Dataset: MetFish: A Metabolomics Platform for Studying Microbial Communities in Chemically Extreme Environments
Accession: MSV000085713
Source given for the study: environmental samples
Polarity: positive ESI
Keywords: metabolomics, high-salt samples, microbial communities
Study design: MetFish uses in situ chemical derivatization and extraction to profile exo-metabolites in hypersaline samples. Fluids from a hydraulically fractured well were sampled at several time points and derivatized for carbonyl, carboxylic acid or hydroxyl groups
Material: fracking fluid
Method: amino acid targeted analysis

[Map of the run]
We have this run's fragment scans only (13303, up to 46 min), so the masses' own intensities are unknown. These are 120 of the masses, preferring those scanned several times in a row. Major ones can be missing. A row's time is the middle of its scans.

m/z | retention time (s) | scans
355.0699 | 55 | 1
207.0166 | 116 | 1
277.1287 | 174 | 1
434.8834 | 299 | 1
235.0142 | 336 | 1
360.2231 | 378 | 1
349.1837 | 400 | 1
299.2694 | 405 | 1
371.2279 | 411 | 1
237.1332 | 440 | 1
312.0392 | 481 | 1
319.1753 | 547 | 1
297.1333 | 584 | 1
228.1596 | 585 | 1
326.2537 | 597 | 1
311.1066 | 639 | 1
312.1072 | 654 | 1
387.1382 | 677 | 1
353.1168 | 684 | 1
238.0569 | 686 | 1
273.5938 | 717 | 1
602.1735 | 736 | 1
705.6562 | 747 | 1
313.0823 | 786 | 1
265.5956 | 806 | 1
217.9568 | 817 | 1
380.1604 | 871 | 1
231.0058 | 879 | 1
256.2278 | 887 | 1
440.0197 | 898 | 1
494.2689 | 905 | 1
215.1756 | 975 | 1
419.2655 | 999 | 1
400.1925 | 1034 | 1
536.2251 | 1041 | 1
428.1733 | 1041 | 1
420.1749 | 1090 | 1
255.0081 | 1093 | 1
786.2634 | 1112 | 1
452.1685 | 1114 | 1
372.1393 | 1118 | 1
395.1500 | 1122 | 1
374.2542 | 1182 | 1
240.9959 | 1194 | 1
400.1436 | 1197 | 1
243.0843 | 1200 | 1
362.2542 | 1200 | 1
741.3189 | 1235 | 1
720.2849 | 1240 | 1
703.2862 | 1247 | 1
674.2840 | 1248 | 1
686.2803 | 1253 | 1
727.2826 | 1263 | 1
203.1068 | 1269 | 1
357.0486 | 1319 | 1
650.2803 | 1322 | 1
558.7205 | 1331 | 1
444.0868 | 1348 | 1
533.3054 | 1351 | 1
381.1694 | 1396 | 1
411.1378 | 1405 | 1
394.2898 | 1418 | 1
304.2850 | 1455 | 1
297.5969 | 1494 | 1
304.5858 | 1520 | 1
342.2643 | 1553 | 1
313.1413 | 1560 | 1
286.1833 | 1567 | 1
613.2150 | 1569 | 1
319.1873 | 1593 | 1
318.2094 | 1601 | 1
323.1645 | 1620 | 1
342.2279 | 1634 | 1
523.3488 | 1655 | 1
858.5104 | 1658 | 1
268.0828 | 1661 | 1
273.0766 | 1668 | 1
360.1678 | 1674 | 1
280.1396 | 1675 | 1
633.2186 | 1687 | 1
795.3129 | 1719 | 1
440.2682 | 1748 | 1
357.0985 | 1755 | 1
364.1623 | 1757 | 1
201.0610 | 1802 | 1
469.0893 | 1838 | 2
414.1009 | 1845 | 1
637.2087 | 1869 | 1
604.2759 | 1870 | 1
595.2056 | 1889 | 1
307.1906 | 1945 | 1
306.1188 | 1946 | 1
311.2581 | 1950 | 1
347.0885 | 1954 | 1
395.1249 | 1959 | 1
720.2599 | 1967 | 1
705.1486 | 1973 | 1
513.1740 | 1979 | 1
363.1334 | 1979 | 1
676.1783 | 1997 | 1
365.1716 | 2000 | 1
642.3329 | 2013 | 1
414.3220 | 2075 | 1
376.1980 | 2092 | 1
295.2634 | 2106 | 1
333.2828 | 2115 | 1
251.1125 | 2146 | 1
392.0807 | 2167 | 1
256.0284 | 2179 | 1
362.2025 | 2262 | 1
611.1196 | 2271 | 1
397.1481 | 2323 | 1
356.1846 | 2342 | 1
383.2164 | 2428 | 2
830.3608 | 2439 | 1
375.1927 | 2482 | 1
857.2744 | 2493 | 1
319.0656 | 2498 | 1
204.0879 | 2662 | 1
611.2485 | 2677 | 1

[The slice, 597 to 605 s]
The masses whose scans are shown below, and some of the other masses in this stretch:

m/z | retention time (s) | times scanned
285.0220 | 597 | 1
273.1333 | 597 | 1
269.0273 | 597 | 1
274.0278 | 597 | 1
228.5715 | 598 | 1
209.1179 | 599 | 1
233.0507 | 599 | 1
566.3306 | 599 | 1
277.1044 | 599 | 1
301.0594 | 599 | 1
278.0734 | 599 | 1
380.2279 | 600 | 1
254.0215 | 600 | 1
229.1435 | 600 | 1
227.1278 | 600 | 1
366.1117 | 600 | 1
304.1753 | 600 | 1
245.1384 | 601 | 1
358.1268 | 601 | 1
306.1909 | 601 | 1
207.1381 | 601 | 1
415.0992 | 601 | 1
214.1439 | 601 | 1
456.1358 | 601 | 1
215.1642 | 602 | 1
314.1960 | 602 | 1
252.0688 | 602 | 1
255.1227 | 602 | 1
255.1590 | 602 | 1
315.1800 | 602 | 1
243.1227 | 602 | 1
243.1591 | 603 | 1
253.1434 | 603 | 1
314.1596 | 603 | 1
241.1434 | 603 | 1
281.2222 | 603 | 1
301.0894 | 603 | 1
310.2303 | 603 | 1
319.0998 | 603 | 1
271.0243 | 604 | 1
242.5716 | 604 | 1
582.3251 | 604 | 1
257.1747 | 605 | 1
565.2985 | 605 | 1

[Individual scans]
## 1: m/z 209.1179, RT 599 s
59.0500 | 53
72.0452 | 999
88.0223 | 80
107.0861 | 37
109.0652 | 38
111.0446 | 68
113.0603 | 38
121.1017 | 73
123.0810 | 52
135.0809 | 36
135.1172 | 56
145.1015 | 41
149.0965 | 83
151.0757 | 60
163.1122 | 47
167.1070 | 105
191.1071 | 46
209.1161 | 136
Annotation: C12H17O3+; most likely C12H16O3 as [M+H]+. No structure assigned. Some main peaks are unassigned, so the spectrum may be mixed.

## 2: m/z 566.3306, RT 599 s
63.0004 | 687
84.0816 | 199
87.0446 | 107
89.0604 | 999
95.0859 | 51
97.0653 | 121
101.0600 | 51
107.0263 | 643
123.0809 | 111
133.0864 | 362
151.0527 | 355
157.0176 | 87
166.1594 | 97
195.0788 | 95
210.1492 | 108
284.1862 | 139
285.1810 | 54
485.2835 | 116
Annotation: Low-mass fragments fit 166.1594 C11H20N+, 133.0864 C6H13O3+, 123.0809 C8H11O+, 101.0600 C5H9O2+, 97.0653 C6H9O+, 95.0859 C7H11+, 89.0604 C4H9O2+, 87.0446 C4H7O2+, 84.0816 C5H10N+. Possible markers: 133.0864 (polyethylene glycol unit), 89.0604 (polyethylene glycol unit), 84.0816 (lysine or pipecolate immonium). No formula scored well. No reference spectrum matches.

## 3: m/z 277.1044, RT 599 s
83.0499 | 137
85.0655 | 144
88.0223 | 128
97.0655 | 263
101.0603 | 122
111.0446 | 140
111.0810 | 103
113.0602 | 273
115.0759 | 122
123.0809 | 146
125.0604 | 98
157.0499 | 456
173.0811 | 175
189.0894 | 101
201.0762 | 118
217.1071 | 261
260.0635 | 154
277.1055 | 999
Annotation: Ion formula probably C13H18NaO5+. Another ion of the same compound would help confirm this. Estimated probability 0.64.
Peaks:
  83.0499: C5H7O+
  85.0655: C5H9O+
  97.0655: C6H9O+
  101.0603: C5H9O2+
  111.0446: C6H7O2+
  111.0810: C7H11O+
  113.0602: C6H9O2+
  115.0759: C6H11O2+
  123.0809: C8H11O+
  125.0604: C7H9O2+
  157.0499: C7H9O4+
  173.0811: C8H13O4+
  189.0894: C10H14NaO2+
  201.0762: C9H13O5+
  277.1055: precursor

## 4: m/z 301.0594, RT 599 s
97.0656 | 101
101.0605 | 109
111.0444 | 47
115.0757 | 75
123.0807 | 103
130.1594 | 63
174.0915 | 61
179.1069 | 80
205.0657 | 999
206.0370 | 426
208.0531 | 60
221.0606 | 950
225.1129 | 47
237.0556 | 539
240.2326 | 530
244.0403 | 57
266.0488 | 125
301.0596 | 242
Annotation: Low-mass fragments fit 115.0757 C6H11O2+, 101.0605 C5H9O2+, 97.0656 C6H9O+. No formula scored well. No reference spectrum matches.

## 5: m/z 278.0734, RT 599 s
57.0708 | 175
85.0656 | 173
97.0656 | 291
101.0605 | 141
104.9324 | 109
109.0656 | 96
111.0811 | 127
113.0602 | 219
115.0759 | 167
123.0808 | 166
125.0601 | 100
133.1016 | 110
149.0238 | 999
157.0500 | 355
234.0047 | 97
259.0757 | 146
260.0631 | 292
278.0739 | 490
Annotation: Mass differences fit H2O to 260.0631. Low-mass fragments fit 125.0601 C7H9O2+, 115.0759 C6H11O2+, 113.0602 C6H9O2+, 57.0708 C4H9+. No formula scored well. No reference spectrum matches.

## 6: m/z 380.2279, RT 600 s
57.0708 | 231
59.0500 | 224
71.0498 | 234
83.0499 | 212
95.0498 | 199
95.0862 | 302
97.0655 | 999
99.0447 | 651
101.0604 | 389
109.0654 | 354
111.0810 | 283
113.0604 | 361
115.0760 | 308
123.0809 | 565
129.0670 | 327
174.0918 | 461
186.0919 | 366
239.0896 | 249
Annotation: Composition C17H34NO8+; not identified further. Estimated probability 0.97.
Peaks:
  57.0708: C4H9+
  59.0500: C3H7O+
  71.0498: C4H7O+
  83.0499: C5H7O+
  95.0498: C6H7O+
  95.0862: C7H11+
  97.0655: C6H9O+
  99.0447: C5H7O2+
  101.0604: C5H9O2+
  109.0654: C7H9O+
  111.0810: C7H11O+
  113.0604: C6H9O2+
  115.0760: C6H11O2+
  123.0809: C8H11O+
  186.0919: C12H12NO+

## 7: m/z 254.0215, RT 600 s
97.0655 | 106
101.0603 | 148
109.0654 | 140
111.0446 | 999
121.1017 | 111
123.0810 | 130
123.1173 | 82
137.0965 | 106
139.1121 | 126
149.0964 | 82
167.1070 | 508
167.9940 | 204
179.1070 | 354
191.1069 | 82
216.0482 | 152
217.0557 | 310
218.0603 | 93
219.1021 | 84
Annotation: Low-mass fragments fit 111.0446 C6H7O2+. No formula scored well. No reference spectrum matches.

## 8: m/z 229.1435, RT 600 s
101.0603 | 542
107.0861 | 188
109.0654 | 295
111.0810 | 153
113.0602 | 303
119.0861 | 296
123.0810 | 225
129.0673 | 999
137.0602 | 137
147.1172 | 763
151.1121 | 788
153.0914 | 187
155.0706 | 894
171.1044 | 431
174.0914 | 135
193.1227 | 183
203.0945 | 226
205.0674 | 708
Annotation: Ion formula probably C12H21O4+. Estimated probability 0.61.
Peaks:
  101.0603: C5H9O2+
  107.0861: C8H11+
  109.0654: C7H9O+
  111.0810: C7H11O+
  113.0602: C6H9O2+
  119.0861: C9H11+
  123.0810: C8H11O+
  147.1172: C11H15+
  151.1121: C10H15O+
  153.0914: C9H13O2+
  155.0706: C8H11O3+
  193.1227: C12H17O2+

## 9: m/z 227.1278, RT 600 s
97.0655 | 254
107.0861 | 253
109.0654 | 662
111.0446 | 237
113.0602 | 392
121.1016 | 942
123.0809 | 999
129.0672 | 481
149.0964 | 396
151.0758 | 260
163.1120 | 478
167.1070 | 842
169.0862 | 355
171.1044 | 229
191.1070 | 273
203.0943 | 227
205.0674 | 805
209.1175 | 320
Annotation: C12H19O4+; most likely C12H18O4 as [M+H]+. No structure assigned. Estimated probability 0.92.
Peaks:
  97.0655: C6H9O+
  107.0861: C8H11+
  109.0654: C7H9O+
  111.0446: C6H7O2+
  113.0602: C6H9O2+
  121.1016: C9H13+
  123.0809: C8H11O+
  149.0964: C10H13O+
  151.0758: C9H11O2+
  163.1120: C11H15O+
  167.1070: C10H15O2+
  169.0862: C9H13O3+
  191.1070: C12H15O2+
  209.1175: C12H17O3+

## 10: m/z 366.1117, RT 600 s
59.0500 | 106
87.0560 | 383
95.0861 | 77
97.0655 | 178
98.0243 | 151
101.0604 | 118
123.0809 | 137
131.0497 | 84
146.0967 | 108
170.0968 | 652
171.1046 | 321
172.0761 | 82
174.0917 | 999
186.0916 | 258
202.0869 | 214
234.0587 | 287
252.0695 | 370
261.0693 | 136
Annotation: Reads as calcium adduct ion (CaC12H25N3O5Cl+). Estimated probability 0.50.

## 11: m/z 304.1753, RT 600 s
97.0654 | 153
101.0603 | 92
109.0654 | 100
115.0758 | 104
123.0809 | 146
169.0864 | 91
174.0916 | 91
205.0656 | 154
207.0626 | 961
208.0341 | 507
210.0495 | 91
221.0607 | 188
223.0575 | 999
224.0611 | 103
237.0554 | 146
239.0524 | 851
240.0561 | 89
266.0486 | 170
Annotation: Low-mass fragments fit 123.0809 C8H11O+, 115.0758 C6H11O2+, 109.0654 C7H9O+, 101.0603 C5H9O2+, 97.0654 C6H9O+. No formula scored well. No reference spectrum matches.

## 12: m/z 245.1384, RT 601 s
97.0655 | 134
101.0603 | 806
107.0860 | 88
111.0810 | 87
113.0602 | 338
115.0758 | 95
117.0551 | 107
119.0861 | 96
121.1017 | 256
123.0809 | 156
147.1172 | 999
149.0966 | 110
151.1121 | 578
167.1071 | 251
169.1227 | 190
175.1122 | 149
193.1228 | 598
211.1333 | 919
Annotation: Ion formula probably C12H21O5+. Estimated probability 0.81.
Peaks:
  97.0655: C6H9O+
  101.0603: C5H9O2+
  107.0860: C8H11+
  111.0810: C7H11O+
  113.0602: C6H9O2+
  115.0758: C6H11O2+
  117.0551: C5H9O3+
  119.0861: C9H11+
  121.1017: C9H13+
  123.0809: C8H11O+
  147.1172: C11H15+
  149.0966: C10H13O+
  151.1121: C10H15O+
  167.1071: C10H15O2+
  169.1227: C10H17O2+

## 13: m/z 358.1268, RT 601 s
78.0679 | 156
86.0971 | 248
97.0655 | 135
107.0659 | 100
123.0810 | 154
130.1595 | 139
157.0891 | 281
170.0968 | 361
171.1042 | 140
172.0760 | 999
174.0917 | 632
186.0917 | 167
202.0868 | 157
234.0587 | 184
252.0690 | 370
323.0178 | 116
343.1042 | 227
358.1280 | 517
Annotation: Low-mass fragments fit 130.1595 C8H20N+, 123.0810 C8H11O+, 97.0655 C6H9O+, 86.0971 C5H12N+. Possible markers: 86.0971 (leucine or isoleucine immonium). No formula scored well. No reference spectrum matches.

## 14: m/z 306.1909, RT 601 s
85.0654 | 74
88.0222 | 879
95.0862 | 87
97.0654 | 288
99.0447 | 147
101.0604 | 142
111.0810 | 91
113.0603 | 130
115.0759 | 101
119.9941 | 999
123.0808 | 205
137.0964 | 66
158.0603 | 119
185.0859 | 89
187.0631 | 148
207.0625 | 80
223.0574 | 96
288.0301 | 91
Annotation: Ion formula probably C14H28NO6+. Estimated probability 0.56.
Peaks:
  85.0654: C5H9O+
  95.0862: C7H11+
  97.0654: C6H9O+
  99.0447: C5H7O2+
  101.0604: C5H9O2+
  111.0810: C7H11O+
  113.0603: C6H9O2+
  115.0759: C6H11O2+
  119.9941: C2H2NO5+
  123.0808: C8H11O+
  137.0964: C9H13O+
  158.0603: C10H8NO+

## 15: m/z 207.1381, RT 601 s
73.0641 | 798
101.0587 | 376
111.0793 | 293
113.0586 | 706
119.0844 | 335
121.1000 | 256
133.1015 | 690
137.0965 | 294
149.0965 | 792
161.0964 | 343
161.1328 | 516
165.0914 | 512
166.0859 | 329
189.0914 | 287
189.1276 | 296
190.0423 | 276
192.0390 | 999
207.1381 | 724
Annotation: Composition C13H19O2+; not identified further.

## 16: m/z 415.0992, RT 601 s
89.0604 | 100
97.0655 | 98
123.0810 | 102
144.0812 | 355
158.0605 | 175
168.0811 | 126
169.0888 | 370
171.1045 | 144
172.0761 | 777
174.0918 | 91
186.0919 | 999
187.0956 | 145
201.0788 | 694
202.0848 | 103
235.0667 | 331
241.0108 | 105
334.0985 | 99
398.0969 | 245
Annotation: Low-mass fragments fit 144.0812 C10H10N+, 123.0810 C8H11O+, 97.0655 C6H9O+, 89.0604 C4H9O2+. Tentative formulas, best first: C17H23N2O6S2+, score 0.16. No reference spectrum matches.

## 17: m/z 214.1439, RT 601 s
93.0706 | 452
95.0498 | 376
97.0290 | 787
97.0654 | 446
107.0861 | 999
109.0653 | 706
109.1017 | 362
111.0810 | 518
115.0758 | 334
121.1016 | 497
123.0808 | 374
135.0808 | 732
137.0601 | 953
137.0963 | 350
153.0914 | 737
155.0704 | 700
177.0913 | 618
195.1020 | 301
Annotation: Ion formula probably C11H20NO3+. Estimated probability 0.88.
Chance of each structure for C11H16O3 [M+NH4]+:
  Loliolide, CC1(C)CC(O)CC2(C)OC(=O)C=C12 (0.17)
  something else (0.83)
Peaks:
  93.0706: C7H9+
  95.0498: C6H7O+
  97.0290: C5H5O2+
  97.0654: C6H9O+
  107.0861: C8H11+
  109.0653: C7H9O+
  109.1017: C8H13+
  111.0810: C7H11O+
  115.0758: C6H11O2+
  121.1016: C9H13+
  123.0808: C8H11O+
  135.0808: C9H11O+
  137.0601: C8H9O2+
  137.0963: C9H13O+
  153.0914: C9H13O2+
  155.0704: C8H11O3+

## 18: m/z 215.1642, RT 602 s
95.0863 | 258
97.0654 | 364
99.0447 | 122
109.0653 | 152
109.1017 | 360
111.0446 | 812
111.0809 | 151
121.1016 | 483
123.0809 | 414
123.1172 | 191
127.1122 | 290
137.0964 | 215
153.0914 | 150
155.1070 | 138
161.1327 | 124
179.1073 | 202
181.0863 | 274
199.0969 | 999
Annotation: Ion formula probably C12H23O3+. Estimated probability 0.59.
Peaks:
  95.0863: C7H11+
  97.0654: C6H9O+
  99.0447: C5H7O2+
  109.0653: C7H9O+
  109.1017: C8H13+
  111.0446: C6H7O2+
  111.0809: C7H11O+
  121.1016: C9H13+
  123.1172: C9H15+
  127.1122: C8H15O+
  137.0964: C9H13O+
  153.0914: C9H13O2+
  155.1070: C9H15O2+
  161.1327: C12H17+

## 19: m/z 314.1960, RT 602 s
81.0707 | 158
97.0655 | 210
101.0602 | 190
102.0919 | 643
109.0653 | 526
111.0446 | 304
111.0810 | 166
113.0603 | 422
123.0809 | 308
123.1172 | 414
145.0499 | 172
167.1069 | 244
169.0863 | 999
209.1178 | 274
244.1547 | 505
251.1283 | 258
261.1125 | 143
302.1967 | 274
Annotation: Tentative formulas, best first: C16H28NO5+, score 0.66. Under C16H28NO5+: assigned ions: 251.1283 C14H19O4+, 244.1547 C12H22NO4+, 209.1178 C12H17O3+, 169.0863 C9H13O3+, 167.1069 C10H15O2+, 145.0499 C6H9O4+, 123.1172 C9H15+, 123.0809 C8H11O+, 113.0603 C6H9O2+, 111.0810 C7H11O+, 111.0446 C6H7O2+, 109.0653 C7H9O+, 102.0919 C5H12NO+, 101.0602 C5H9O2+, 97.0655 C6H9O+, 81.0707 C6H9+. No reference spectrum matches.

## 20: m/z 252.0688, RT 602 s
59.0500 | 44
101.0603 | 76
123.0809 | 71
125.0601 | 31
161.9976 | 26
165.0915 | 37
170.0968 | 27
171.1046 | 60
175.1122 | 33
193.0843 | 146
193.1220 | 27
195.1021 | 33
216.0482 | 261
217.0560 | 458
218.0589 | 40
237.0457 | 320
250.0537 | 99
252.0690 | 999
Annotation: Ion formula probably C12H14NO3S+. Estimated probability 0.57.
Chance of each structure for C12H13NO3S [M+H]+:
  Dansyl acid, CN(C)c1cccc2c(S(=O)(=O)O)cccc12 (0.38)
  5-(dimethylamino)-2-naphthalenesulfonic acid, CN(C)c1cccc2cc(S(=O)(=O)O)ccc12 (0.04)
  something else (0.58)
Peaks:
  59.0500: C3H7O+
  101.0603: C5H9O2+
  123.0809: C8H11O+
  125.0601: C7H9O2+
  165.0915: C10H13O2+
  216.0482: C12H10NOS+
  217.0560: C12H11NOS+•
  237.0457: C11H11NO3S+•
  252.0690: precursor

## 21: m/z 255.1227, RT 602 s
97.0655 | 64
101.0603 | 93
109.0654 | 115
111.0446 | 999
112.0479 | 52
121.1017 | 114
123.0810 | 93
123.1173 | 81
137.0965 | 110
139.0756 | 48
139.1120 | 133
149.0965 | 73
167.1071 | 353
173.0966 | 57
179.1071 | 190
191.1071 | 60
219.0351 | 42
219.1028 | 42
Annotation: Composition C13H19O5+; not identified further. Estimated probability 0.99.
Peaks:
  97.0655: C6H9O+
  101.0603: C5H9O2+
  109.0654: C7H9O+
  111.0446: C6H7O2+
  121.1017: C9H13+
  123.0810: C8H11O+
  123.1173: C9H15+
  137.0965: C9H13O+
  139.0756: C8H11O2+
  139.1120: C9H15O+
  149.0965: C10H13O+
  167.1071: C10H15O2+
  173.0966: C12H13O+
  179.1071: C11H15O2+
  191.1071: C12H15O2+
  219.1028: C13H15O3+

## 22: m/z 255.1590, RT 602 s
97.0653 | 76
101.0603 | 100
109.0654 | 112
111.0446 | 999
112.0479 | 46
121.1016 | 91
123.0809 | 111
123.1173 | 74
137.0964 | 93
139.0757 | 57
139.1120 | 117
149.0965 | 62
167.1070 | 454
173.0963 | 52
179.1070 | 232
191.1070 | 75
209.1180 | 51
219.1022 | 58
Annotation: C14H23O4+; most likely C14H22O4 as [M+H]+. No structure assigned. Estimated probability 0.79.
Peaks:
  97.0653: C6H9O+
  101.0603: C5H9O2+
  109.0654: C7H9O+
  111.0446: C6H7O2+
  121.1016: C9H13+
  123.0809: C8H11O+
  123.1173: C9H15+
  137.0964: C9H13O+
  139.0757: C8H11O2+
  139.1120: C9H15O+
  149.0965: C10H13O+
  167.1070: C10H15O2+
  173.0963: C12H13O+
  179.1070: C11H15O2+
  191.1070: C12H15O2+
  209.1180: C12H17O3+

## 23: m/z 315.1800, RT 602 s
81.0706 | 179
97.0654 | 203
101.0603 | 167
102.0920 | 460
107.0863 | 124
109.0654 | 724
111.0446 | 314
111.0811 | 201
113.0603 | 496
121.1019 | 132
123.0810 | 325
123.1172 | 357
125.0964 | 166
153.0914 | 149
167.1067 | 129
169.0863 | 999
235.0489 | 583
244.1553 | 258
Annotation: Low-mass fragments fit 123.1172 C9H15+, 123.0810 C8H11O+, 121.1019 C9H13+, 113.0603 C6H9O2+, 111.0811 C7H11O+, 111.0446 C6H7O2+, 109.0654 C7H9O+, 107.0863 C8H11+, 102.0920 C5H12NO+, 101.0603 C5H9O2+, 97.0654 C6H9O+, 81.0706 C6H9+. No formula scored well. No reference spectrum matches.

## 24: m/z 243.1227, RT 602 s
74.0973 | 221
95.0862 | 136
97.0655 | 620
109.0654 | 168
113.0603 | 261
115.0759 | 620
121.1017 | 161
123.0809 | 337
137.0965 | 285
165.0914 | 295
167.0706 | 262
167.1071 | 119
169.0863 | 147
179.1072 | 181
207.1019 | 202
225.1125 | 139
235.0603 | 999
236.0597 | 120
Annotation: Ion formula probably C12H19O5+. The call may need more than this one scan. Estimated probability 0.62.
Peaks:
  95.0862: C7H11+
  97.0655: C6H9O+
  109.0654: C7H9O+
  113.0603: C6H9O2+
  115.0759: C6H11O2+
  121.1017: C9H13+
  123.0809: C8H11O+
  137.0965: C9H13O+
  165.0914: C10H13O2+
  167.0706: C9H11O3+
  167.1071: C10H15O2+
  169.0863: C9H13O3+
  179.1072: C11H15O2+
  207.1019: C12H15O3+
  225.1125: C12H17O4+

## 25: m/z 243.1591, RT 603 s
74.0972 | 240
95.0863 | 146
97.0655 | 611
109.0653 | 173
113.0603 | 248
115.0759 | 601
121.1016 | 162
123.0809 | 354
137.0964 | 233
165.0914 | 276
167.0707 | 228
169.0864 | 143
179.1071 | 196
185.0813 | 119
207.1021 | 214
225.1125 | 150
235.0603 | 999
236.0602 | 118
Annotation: Ion formula probably C13H23O4+. The call may need more than this one scan. Estimated probability 0.61.
Peaks:
  95.0863: C7H11+
  97.0655: C6H9O+
  109.0653: C7H9O+
  113.0603: C6H9O2+
  115.0759: C6H11O2+
  121.1016: C9H13+
  123.0809: C8H11O+
  137.0964: C9H13O+
  165.0914: C10H13O2+
  169.0864: C9H13O3+
  179.1071: C11H15O2+
  185.0813: C9H13O4+

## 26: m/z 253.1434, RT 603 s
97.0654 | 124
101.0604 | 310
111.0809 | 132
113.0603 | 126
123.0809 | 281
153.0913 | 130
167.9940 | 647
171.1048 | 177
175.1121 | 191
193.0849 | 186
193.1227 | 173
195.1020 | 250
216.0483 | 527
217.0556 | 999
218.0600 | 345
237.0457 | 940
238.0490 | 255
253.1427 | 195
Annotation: Ion formula probably C14H21O4+. The call may need more than this one scan.

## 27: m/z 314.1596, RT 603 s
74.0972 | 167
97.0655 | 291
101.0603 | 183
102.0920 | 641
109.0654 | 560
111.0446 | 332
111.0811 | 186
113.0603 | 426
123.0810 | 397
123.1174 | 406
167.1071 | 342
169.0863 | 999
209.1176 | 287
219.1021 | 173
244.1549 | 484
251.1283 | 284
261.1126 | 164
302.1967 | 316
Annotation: Ion formula probably C15H24NO6+. Estimated probability 0.78.
Peaks:
  74.0972: C4H12N+
  97.0655: C6H9O+
  101.0603: C5H9O2+
  102.0920: C5H12NO+
  109.0654: C7H9O+
  111.0446: C6H7O2+
  111.0811: C7H11O+
  113.0603: C6H9O2+
  123.0810: C8H11O+
  123.1174: C9H15+
  167.1071: C10H15O2+
  169.0863: C9H13O3+
  209.1176: C12H17O3+
  219.1021: C13H15O3+
  244.1549: C12H22NO4+
  251.1283: C14H19O4+
  261.1126: C15H17O4+

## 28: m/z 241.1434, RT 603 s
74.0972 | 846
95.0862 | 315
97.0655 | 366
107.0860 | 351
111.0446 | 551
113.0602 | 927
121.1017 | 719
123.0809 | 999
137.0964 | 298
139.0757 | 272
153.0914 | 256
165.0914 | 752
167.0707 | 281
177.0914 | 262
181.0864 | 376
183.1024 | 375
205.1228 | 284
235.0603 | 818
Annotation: C13H21O4+; most likely C13H20O4 as [M+H]+. No structure assigned. Estimated probability 0.92.
Peaks:
  95.0862: C7H11+
  97.0655: C6H9O+
  107.0860: C8H11+
  111.0446: C6H7O2+
  113.0602: C6H9O2+
  121.1017: C9H13+
  123.0809: C8H11O+
  137.0964: C9H13O+
  139.0757: C8H11O2+
  153.0914: C9H13O2+
  165.0914: C10H13O2+
  167.0707: C9H11O3+
  177.0914: C11H13O2+
  181.0864: C10H13O3+
  183.1024: C10H15O3+
  205.1228: C13H17O2+

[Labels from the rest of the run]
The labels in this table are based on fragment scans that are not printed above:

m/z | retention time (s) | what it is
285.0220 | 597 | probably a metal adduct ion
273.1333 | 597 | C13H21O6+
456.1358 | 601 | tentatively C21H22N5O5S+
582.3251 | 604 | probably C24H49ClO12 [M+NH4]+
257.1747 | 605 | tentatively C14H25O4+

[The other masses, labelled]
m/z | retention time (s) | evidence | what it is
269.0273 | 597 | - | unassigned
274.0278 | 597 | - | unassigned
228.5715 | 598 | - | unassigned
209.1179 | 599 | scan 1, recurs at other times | probably C12H16O3 [M+H]+ (the spectrum may be mixed) (perhaps background, or a peak's tail)
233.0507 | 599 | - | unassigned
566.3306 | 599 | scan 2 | unassigned
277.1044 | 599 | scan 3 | tentatively C13H18NaO5+
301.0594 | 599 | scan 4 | unassigned
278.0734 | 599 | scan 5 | unassigned
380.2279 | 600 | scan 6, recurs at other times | C17H34NO8+ (perhaps background, or a peak's tail)
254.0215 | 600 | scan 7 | unassigned
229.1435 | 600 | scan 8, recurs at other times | tentatively C12H21O4+ (perhaps background, or a peak's tail)
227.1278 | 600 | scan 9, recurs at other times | probably C12H18O4 [M+H]+ (perhaps background, or a peak's tail)
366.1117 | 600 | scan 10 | probably a calcium adduct ion
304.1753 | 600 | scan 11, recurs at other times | unassigned (perhaps background, or a peak's tail)
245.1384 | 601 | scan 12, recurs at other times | tentatively C12H21O5+ (perhaps background, or a peak's tail)
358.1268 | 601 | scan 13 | unassigned
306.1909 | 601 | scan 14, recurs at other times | tentatively C14H28NO6+ (perhaps background, or a peak's tail)
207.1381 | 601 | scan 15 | probably C13H19O2+
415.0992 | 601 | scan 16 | unassigned
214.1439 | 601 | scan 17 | tentatively C11H20NO3+
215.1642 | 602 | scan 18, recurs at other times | tentatively C12H23O3+ (perhaps background, or a peak's tail)
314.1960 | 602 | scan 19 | unassigned
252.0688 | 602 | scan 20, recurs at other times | tentatively C12H14NO3S+ (perhaps background, or a peak's tail)
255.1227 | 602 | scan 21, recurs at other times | C13H19O5+ (perhaps background, or a peak's tail)
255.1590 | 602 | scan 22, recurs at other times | probably C14H22O4 [M+H]+ (perhaps background, or a peak's tail)
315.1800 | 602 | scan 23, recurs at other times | unassigned (perhaps background, or a peak's tail)
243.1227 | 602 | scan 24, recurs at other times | tentatively C12H19O5+ (perhaps background, or a peak's tail)
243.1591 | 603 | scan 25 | tentatively C13H23O4+
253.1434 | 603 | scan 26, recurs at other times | tentatively C14H21O4+ (perhaps background, or a peak's tail)
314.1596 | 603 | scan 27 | tentatively C15H24NO6+
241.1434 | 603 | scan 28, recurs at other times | probably C13H20O4 [M+H]+ (perhaps background, or a peak's tail)
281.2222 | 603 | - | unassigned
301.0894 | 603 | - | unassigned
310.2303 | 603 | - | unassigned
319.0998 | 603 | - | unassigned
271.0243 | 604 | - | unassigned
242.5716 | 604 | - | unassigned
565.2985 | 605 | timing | probably [M+H]+ of the molecule that gives 582.3251 (C24H49ClO12)

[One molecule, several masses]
- At 604 s, 2 masses probably come from one molecule, C24H49ClO12: 582.3251 [M+NH4]+ and 565.2985 [M+H]+.